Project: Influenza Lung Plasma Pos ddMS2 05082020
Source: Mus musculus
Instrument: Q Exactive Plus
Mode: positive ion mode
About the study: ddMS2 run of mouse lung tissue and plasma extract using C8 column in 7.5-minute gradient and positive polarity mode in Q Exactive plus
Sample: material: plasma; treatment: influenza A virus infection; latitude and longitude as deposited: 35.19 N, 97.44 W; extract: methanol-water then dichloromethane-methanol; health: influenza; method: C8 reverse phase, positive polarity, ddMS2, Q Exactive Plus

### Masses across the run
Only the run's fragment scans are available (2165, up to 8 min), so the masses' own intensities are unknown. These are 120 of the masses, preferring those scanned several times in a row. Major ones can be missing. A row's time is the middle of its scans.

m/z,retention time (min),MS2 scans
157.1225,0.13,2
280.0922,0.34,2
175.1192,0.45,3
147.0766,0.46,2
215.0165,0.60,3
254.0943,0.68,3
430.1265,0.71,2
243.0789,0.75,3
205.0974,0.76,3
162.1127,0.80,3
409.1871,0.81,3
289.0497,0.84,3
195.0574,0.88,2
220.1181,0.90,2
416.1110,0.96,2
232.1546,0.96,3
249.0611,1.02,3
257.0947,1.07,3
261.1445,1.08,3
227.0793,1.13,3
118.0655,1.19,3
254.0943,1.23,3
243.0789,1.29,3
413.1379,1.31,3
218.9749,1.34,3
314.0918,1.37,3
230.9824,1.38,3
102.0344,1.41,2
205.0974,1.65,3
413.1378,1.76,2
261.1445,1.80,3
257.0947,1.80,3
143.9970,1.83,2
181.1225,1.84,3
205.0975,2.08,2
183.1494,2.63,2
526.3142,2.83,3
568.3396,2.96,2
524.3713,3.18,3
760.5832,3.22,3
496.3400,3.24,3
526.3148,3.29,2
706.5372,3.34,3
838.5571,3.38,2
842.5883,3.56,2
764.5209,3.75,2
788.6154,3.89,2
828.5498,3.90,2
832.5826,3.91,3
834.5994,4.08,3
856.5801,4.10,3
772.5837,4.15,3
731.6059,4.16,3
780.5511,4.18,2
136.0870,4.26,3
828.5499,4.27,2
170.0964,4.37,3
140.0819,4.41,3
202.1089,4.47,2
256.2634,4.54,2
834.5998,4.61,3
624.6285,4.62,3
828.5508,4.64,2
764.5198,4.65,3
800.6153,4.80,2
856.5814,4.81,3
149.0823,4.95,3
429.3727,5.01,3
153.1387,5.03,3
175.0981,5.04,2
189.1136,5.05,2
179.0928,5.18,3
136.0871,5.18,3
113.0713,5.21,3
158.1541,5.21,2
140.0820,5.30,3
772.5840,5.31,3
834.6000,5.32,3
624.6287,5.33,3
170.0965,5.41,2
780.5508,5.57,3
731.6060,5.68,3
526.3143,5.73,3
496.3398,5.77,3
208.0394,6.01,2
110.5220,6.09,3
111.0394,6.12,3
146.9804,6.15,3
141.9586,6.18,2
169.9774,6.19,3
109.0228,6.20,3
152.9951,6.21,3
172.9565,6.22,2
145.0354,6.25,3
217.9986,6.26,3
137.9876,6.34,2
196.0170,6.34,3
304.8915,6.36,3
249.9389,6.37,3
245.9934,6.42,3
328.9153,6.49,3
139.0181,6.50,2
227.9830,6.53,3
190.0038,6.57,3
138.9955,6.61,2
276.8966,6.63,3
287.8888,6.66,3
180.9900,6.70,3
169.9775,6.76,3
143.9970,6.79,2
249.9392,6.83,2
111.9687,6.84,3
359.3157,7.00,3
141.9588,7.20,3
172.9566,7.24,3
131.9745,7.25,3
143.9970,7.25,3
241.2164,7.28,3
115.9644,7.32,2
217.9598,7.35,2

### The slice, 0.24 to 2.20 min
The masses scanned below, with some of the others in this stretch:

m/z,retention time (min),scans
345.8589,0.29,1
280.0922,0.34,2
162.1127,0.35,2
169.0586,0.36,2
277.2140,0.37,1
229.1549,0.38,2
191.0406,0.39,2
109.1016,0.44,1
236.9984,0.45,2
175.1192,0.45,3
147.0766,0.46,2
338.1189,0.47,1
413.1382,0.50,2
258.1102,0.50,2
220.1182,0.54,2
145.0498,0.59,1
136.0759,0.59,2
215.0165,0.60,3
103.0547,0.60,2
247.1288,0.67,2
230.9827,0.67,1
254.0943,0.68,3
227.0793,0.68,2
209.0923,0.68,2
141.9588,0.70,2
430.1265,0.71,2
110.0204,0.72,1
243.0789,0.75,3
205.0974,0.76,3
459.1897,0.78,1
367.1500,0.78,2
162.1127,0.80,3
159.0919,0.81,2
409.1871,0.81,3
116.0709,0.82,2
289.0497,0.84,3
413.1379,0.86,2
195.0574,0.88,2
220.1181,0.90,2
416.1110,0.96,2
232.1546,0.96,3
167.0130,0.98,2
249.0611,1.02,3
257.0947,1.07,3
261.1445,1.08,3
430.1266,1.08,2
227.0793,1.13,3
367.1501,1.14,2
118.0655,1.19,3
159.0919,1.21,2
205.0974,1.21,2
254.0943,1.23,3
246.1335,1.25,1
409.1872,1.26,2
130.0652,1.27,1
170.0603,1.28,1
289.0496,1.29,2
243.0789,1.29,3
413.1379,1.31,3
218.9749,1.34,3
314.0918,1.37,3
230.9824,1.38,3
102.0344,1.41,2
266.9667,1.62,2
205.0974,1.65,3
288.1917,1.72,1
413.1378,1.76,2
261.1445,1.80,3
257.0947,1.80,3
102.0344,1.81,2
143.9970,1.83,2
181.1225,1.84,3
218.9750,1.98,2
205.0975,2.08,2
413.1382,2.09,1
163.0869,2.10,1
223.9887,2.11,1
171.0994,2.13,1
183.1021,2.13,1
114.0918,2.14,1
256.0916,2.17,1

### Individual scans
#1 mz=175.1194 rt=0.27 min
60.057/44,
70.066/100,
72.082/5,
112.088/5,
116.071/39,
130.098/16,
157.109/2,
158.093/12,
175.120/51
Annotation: [M+H]+ of Arginine (C6H14N4O2); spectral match. N=C(N)NCCCC(N)C(=O)O.
Annotated peaks:
- m/z 175.120 precursor
- m/z 158.093 C6H12N3O2+ (loss of NH3)
- m/z 130.098 C5H12N3O+ (loss of CH3NO)
- m/z 116.071 C5H10NO2+ from *CCCC(N)C(=O)O
- m/z 112.088 C5H10N3+ (loss of CH5NO2)
- m/z 72.082 C4H10N+
- m/z 70.066 C4H8N+

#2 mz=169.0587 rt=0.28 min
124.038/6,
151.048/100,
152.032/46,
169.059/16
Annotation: C5H10N2O3, seen as [M+Na]+; assigned to Glutamine, NC(=O)CCC(N)C(=O)O.
Chance of each structure for C5H10N2O3 [M+Na]+:
- 94% Glutamine, NC(=O)CCC(N)C(=O)O
- 6% not listed
Annotated peaks:
- m/z 169.059 precursor
- m/z 152.032 C5H7NNaO3+ (loss of NH3)
- m/z 151.048 C5H8N2NaO2+ (loss of H2O)
- m/z 124.038 C4H7NNaO2+ (loss of CH3NO)

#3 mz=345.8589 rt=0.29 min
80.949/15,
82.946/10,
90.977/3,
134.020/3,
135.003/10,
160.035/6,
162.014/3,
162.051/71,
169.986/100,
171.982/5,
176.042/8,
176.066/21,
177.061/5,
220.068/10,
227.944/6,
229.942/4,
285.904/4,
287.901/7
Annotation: Reads as inorganic or metal-containing ion.

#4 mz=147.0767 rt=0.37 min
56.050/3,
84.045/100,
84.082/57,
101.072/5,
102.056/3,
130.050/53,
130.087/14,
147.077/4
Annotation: [M+H]+ of Glutamine (C5H10N2O3); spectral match. N=C(O)CCC(N)C(=O)O.
Annotated peaks:
- m/z 147.077 precursor
- m/z 130.050 C5H8NO3+ (loss of NH3)
- m/z 102.056 C4H8NO2+ (loss of CH3NO)
- m/z 101.072 C4H9N2O+ (loss of CH2O2)
- m/z 84.045 C4H6NO+ (loss of CH5NO2)
- m/z 56.050 C3H6N+ (loss of C2H5NO3)

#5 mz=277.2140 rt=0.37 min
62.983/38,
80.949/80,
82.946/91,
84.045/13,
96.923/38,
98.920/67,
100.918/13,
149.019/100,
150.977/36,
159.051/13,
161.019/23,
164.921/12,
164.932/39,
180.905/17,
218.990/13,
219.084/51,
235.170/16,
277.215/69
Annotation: Composition C16H30NaO2+; not identified further. This ion alone may not settle the call. Much of the strong signal is not assigned to this ion.

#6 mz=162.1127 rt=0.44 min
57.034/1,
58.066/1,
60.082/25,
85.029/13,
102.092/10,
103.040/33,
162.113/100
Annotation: Composition C7H16NO3+; not identified further.
Annotated peaks:
- m/z 162.113 precursor
- m/z 103.040 C4H7O3+ (loss of C3H9N)
- m/z 102.092 C5H12NO+ (loss of C2H4O2)
- m/z 85.029 C4H5O2+
- m/z 60.082 C3H10N+

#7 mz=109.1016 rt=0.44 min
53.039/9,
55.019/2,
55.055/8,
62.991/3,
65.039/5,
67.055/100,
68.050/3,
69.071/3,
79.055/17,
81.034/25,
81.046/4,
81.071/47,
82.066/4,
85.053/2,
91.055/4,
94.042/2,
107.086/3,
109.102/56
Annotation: Composition C8H13+; not identified further.
Annotated peaks:
- m/z 109.102 precursor
- m/z 81.071 C6H9+ (loss of C2H4)
- m/z 79.055 C6H7+ (loss of C2H6)
- m/z 67.055 C5H7+ (loss of C3H6)
- m/z 65.039 C5H5+ (loss of C3H8)
- m/z 55.055 C4H7+ (loss of C4H6)
- m/z 53.039 C4H5+ (loss of C4H8)

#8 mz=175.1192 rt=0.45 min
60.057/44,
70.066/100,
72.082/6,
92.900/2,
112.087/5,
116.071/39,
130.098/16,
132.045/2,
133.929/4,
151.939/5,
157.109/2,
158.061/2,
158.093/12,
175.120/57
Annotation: Level 2: Arginine | C6H14N4O2 | [M+H]+ | N=C(N)NCCCC(N)C(=O)O.
Annotated peaks:
- m/z 175.120 precursor
- m/z 158.093 C6H12N3O2+ (loss of NH3)
- m/z 130.098 C5H12N3O+ (loss of CH3NO)
- m/z 116.071 C5H10NO2+ from *CCCC(N)C(=O)O
- m/z 112.087 C5H10N3+ (loss of CH5NO2)
- m/z 72.082 C4H10N+
- m/z 70.066 C4H8N+

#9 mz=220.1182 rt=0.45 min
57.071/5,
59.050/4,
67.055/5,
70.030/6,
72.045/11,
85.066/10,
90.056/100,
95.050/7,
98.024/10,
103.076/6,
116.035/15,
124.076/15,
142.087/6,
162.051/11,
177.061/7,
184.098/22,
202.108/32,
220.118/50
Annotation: [M+H]+, C9H17NO5, CC(C)(CO)C(O)C(=O)NCCC(=O)O, pantothenic acid [level 2].
Annotated peaks:
- m/z 220.118 precursor
- m/z 202.108 C9H16NO4+ (loss of H2O)
- m/z 184.098 C9H14NO3+ (loss of 2 H2O)
- m/z 142.087 C7H12NO2+ (loss of C2H6O3)
- m/z 124.076 C7H10NO+
- m/z 116.035 C4H6NO3+ from *C(=O)NCCC(=O)O
- m/z 103.076 C5H11O2+ from *C(O)C(C)(C)CO
- m/z 98.024 C4H4NO2+
- m/z 95.050 C6H7O+
- m/z 90.056 C3H8NO2+
- m/z 85.066 C5H9O+
- m/z 72.045 C3H6NO+
- m/z 70.030 C3H4NO+
- m/z 67.055 C5H7+
- m/z 59.050 C3H7O+
- m/z 57.071 C4H9+

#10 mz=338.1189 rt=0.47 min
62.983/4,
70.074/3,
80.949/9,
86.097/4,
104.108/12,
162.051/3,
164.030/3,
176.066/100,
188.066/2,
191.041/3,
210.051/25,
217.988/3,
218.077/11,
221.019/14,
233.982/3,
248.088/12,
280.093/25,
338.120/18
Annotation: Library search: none. Formula: undetermined. Mass differences fit C6H10O5 to 176.066. Small ions: 104.108 C5H14NO+.

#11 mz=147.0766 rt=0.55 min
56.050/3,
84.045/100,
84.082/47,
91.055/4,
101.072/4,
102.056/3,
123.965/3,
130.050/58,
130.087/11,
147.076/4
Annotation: Level 2: Glutamine | C5H10N2O3 | [M+H]+ | N=C(O)CCC(N)C(=O)O.
Annotated peaks:
- m/z 147.076 precursor
- m/z 130.050 C5H8NO3+ (loss of NH3)
- m/z 102.056 C4H8NO2+ (loss of CH3NO)
- m/z 101.072 C4H9N2O+ (loss of CH2O2)
- m/z 84.045 C4H6NO+ (loss of CH5NO2)
- m/z 56.050 C3H6N+ (loss of C2H5NO3)

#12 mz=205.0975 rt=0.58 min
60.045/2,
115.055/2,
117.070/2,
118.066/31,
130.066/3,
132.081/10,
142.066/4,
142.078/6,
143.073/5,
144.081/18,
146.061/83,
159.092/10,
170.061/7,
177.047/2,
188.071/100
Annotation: [M+H]+ of Tryptophan (C11H12N2O2); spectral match. NC(Cc1c[nH]c2ccccc12)C(=O)O.
Annotated peaks:
- m/z 188.071 C11H10NO2+ (loss of NH3)
- m/z 170.061 C11H8NO+ (loss of H2O + NH3)
- m/z 159.092 C10H11N2+ tryptophan immonium
- m/z 146.061 C9H8NO+ (loss of C2H5NO)
- m/z 144.081 C10H10N+ (loss of CH3NO2)
- m/z 142.066 C10H8N+ (loss of CH5NO2)
- m/z 132.081 C9H10N+ from *Cc1c[nH]c2ccccc12
- m/z 130.066 C9H8N+ indolylmethyl (quinolinium)
- m/z 118.066 C8H8N+ from *c1c[nH]c2ccccc12
- m/z 117.070 C9H9+ (loss of C2H4N2O2)
- m/z 115.055 C9H7+ (loss of C2H6N2O2)

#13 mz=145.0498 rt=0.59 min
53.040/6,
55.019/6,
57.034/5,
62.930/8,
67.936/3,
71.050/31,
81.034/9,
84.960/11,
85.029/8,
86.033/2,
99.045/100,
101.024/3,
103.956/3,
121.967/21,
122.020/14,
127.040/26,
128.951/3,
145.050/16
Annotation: Composition C6H9O4+; not identified further.
Annotated peaks:
- m/z 145.050 precursor
- m/z 127.040 C6H7O3+ (loss of H2O)
- m/z 99.045 C5H7O2+ (loss of CH2O2)
- m/z 85.029 C4H5O2+ (loss of C2H4O2)
- m/z 81.034 C5H5O+ (loss of CH2O2 + H2O)
- m/z 71.050 C4H7O+ (loss of C2H2O3)
- m/z 57.034 C3H5O+ (loss of C3H4O3)
- m/z 55.019 C3H3O+ (loss of C3H6O3)
- m/z 53.040 C4H5+ (loss of C2H4O4)

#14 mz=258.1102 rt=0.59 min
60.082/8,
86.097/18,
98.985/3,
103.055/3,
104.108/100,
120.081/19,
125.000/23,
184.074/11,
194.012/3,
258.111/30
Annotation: Composition C8H21NO6P+; not identified further. Likely class: Glycerophospholipids.
Annotated peaks:
- m/z 258.111 precursor
- m/z 184.074 C5H15NO4P+ (loss of C3H6O2)
- m/z 125.000 C2H6O4P+
- m/z 120.081 C8H10N+
- m/z 104.108 C5H14NO+
- m/z 86.097 C5H12N+
- m/z 60.082 C3H10N+

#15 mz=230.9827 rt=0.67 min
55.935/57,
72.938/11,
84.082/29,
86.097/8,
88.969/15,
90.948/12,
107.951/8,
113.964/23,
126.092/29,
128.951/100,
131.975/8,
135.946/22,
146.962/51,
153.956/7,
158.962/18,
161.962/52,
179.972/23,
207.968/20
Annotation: Reads as inorganic or metal-containing ion.

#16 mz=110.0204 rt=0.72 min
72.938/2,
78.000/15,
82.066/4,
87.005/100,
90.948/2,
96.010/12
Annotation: Reads as inorganic or metal-containing ion. A better scan would help confirm this.

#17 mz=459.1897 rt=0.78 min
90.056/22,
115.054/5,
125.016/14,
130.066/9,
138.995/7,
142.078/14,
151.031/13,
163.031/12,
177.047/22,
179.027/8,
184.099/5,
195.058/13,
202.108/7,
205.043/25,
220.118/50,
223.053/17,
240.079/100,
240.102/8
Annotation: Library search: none. Formula: undetermined. Small ions: 130.066 C9H8N+, 90.056 C3H8NO2+.

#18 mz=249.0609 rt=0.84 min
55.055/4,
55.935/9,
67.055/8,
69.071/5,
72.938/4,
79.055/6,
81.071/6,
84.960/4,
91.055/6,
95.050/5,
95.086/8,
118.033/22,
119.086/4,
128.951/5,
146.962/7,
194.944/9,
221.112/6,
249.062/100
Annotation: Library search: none. Formula: undetermined. Small ions: 69.071 C5H9+.

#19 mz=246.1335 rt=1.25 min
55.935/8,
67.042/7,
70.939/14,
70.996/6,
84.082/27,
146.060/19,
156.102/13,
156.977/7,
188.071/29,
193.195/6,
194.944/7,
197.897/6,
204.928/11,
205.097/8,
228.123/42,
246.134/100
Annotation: Composition C11H20NO5+; not identified further. A better scan would help confirm this.

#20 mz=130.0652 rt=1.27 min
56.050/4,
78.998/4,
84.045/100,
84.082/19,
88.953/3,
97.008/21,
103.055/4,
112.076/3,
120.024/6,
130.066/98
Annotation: Best ion formula, uncertain: C9H8N+. Much of the strong signal is not assigned to this ion.

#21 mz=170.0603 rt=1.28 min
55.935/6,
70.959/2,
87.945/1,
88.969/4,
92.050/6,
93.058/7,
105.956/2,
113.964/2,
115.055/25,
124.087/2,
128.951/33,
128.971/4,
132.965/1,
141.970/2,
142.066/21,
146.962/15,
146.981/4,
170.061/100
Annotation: Composition C11H8NO+; not identified further. May be an in-source fragment.

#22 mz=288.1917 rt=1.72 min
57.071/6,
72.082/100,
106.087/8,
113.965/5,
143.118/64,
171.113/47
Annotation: [M+H]+ of C13H25N3O4; probably Ala-Val-Val, CC(N)C(=O)NC(C(=O)NC(C(=O)O)C(C)C)C(C)C or a near isomer. Likely class: Polypeptides.
Annotated peaks:
- m/z 171.113 C8H15N2O2+
- m/z 143.118 C7H15N2O+
- m/z 106.087 C4H12NO2+
- m/z 72.082 C4H10N+
- m/z 57.071 C4H9+

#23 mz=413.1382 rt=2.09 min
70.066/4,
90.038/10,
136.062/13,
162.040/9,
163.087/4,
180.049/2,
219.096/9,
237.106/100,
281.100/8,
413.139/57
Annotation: C18H25N2O7S+; most likely C18H24N2O7S as [M+H]+. No structure assigned.
Chance of each structure for C18H24N2O7S [M+H]+:
- 17% O=C(O)C1OC(OCCc2ccc(NC3=NCCCS3)cc2)C(O)C(O)C1O (in silico)
- 6% Cc1cc(OC2OC(C(=O)O)C(O)C(O)C2O)cc(C)c1NC1=NCCCS1
- 77% not listed
Annotated peaks:
- m/z 413.139 precursor
- m/z 237.106 C12H17N2OS+
- m/z 219.096 C12H15N2S+
- m/z 163.087 C9H11N2O+
- m/z 162.040 C5H8NO5+
- m/z 136.062 C4H10NO4+
- m/z 90.038 C3H8NS+

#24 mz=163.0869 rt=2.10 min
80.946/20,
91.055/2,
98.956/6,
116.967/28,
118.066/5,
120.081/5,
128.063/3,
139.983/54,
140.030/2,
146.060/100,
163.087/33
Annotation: Composition C9H11N2O+; not identified further.

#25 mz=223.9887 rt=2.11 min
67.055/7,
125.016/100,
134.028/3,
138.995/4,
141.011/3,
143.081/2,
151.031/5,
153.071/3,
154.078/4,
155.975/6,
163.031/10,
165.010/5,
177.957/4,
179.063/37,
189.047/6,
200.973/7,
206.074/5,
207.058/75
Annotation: Reads as inorganic or metal-containing ion. A better scan would help confirm this.

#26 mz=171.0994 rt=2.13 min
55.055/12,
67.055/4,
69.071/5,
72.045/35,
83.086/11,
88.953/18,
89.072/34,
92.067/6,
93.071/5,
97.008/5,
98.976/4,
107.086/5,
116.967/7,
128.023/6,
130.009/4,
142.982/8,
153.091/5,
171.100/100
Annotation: Best ion formula, uncertain: C7H16NaO3+. This ion alone may not settle the call.

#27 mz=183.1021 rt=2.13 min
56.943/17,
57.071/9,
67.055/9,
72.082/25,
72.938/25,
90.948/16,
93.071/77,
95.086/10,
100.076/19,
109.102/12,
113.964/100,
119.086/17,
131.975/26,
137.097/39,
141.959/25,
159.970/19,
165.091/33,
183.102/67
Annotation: C10H15O3+; most likely C10H14O3 as [M+H]+. No structure assigned. Much of the strong signal is not assigned to this ion.

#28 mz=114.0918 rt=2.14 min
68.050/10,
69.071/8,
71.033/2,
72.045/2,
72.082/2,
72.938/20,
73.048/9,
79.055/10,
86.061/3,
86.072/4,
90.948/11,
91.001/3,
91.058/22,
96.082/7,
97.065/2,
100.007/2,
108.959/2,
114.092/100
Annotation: C6H12NO+; most likely C6H11NO as [M+H]+. No structure assigned.

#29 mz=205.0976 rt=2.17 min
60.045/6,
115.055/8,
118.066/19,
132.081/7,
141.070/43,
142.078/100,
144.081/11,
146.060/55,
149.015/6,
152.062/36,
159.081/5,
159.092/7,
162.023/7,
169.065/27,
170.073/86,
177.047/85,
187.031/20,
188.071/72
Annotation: Best ion formula, uncertain: C11H13N2O2+.

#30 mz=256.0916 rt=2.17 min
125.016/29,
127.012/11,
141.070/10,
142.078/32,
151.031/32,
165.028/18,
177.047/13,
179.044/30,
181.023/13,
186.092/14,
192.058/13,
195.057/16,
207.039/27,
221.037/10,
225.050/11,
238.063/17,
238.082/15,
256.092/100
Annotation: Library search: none. Formula: undetermined. Mass differences fit H2O to 238.082, CH5N to 225.050, C3H9NO2 to 165.028. Small ions: 141.070 C11H9+.

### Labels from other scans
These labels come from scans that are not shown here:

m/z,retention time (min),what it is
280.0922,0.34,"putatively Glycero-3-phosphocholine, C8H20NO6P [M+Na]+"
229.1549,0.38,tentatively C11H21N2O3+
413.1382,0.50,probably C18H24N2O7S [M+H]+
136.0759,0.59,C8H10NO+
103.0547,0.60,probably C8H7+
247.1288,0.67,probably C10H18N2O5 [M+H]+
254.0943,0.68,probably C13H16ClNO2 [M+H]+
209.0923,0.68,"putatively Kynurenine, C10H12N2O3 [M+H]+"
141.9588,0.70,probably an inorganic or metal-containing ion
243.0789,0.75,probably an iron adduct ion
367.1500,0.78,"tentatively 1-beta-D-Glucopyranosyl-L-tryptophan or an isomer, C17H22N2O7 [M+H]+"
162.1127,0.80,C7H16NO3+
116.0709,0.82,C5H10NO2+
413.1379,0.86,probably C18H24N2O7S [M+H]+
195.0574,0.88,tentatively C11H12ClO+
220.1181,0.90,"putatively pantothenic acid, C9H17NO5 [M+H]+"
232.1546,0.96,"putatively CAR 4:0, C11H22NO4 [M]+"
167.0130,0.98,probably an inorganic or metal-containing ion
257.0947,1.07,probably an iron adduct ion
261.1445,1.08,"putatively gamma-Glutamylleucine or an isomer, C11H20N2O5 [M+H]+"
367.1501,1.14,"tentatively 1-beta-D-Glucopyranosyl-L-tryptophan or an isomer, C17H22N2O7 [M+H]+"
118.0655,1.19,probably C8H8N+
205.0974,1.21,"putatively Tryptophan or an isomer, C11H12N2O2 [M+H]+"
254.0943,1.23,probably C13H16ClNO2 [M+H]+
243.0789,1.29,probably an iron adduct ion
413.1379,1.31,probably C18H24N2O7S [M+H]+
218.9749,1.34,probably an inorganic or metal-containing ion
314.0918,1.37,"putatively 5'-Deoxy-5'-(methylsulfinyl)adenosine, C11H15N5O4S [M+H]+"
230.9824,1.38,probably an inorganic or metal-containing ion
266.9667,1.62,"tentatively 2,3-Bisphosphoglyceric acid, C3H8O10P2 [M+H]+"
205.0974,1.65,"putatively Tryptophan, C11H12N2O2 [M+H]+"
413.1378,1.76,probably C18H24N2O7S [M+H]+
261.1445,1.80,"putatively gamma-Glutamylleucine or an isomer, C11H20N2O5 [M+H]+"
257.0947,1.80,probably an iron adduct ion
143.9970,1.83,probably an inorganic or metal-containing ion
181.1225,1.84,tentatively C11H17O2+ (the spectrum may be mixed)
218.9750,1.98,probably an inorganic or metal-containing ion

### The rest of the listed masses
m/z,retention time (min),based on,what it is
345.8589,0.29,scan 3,probably an inorganic or metal-containing ion
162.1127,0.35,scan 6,C7H16NO3+
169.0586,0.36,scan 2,"Glutamine, C5H10N2O3 [M+Na]+"
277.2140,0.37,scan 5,probably C16H30NaO2+ (the spectrum may be mixed)
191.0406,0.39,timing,probably [M+2Na-H]+ of the molecule that gives 147.0766 (putatively Glutamine)
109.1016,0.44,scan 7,C8H13+
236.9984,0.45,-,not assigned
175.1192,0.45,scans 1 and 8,"putatively Arginine, C6H14N4O2 [M+H]+"
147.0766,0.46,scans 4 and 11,"putatively Glutamine, C5H10N2O3 [M+H]+"
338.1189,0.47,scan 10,not assigned
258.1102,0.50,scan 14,C8H21NO6P+
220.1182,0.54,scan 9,"putatively pantothenic acid, C9H17NO5 [M+H]+"
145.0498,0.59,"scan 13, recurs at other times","C6H9O4+ (perhaps background, or a peak's tail)"
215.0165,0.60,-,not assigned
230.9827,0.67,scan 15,probably an inorganic or metal-containing ion
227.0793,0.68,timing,probably [M+Na]+ of the molecule that gives 205.0974 (putatively Tryptophan)
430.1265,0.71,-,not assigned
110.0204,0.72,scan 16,probably an inorganic or metal-containing ion
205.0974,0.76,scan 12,"putatively Tryptophan, C11H12N2O2 [M+H]+"
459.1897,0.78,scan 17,not assigned
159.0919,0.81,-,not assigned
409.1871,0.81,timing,probably [2M+H]+ of the molecule that gives 205.0974 (putatively Tryptophan)
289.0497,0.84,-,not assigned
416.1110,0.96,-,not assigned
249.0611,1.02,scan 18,not assigned
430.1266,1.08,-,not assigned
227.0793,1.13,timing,probably [M+Na]+ of the molecule that gives 205.0974 (putatively Tryptophan or an isomer)
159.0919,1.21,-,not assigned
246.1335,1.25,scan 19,probably C11H20NO5+
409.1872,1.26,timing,probably [2M+H]+ of the molecule that gives 205.0974 (putatively Tryptophan or an isomer)
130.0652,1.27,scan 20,tentatively C9H8N+ (the spectrum may be mixed)
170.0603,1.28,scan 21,probably C11H8NO+
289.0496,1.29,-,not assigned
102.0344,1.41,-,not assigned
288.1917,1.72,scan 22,"likely Ala-Val-Val or an isomer, C13H25N3O4 [M+H]+"
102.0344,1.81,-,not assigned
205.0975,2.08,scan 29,tentatively C11H13N2O2+
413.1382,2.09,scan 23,probably C18H24N2O7S [M+H]+
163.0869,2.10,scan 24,probably C9H11N2O+
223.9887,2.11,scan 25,probably an inorganic or metal-containing ion
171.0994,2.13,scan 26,tentatively C7H16NaO3+
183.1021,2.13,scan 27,probably C10H14O3 [M+H]+ (the spectrum may be mixed)
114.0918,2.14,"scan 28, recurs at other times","probably C6H11NO [M+H]+ (perhaps background, or a peak's tail)"
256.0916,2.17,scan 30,not assigned

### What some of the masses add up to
- At 0.46 min, 2 masses probably come from one molecule, putatively Glutamine (C5H10N2O3): 147.0766 [M+H]+ and 191.0406 [M+2Na-H]+.
- At 0.76 min, 3 masses probably come from one molecule, putatively Tryptophan (C11H12N2O2): 205.0974 [M+H]+, 227.0793 [M+Na]+ and 409.1871 [2M+H]+.
- At 1.21 min, 3 masses probably come from one molecule, putatively Tryptophan or an isomer (C11H12N2O2): 205.0974 [M+H]+, 227.0793 [M+Na]+ and 409.1872 [2M+H]+.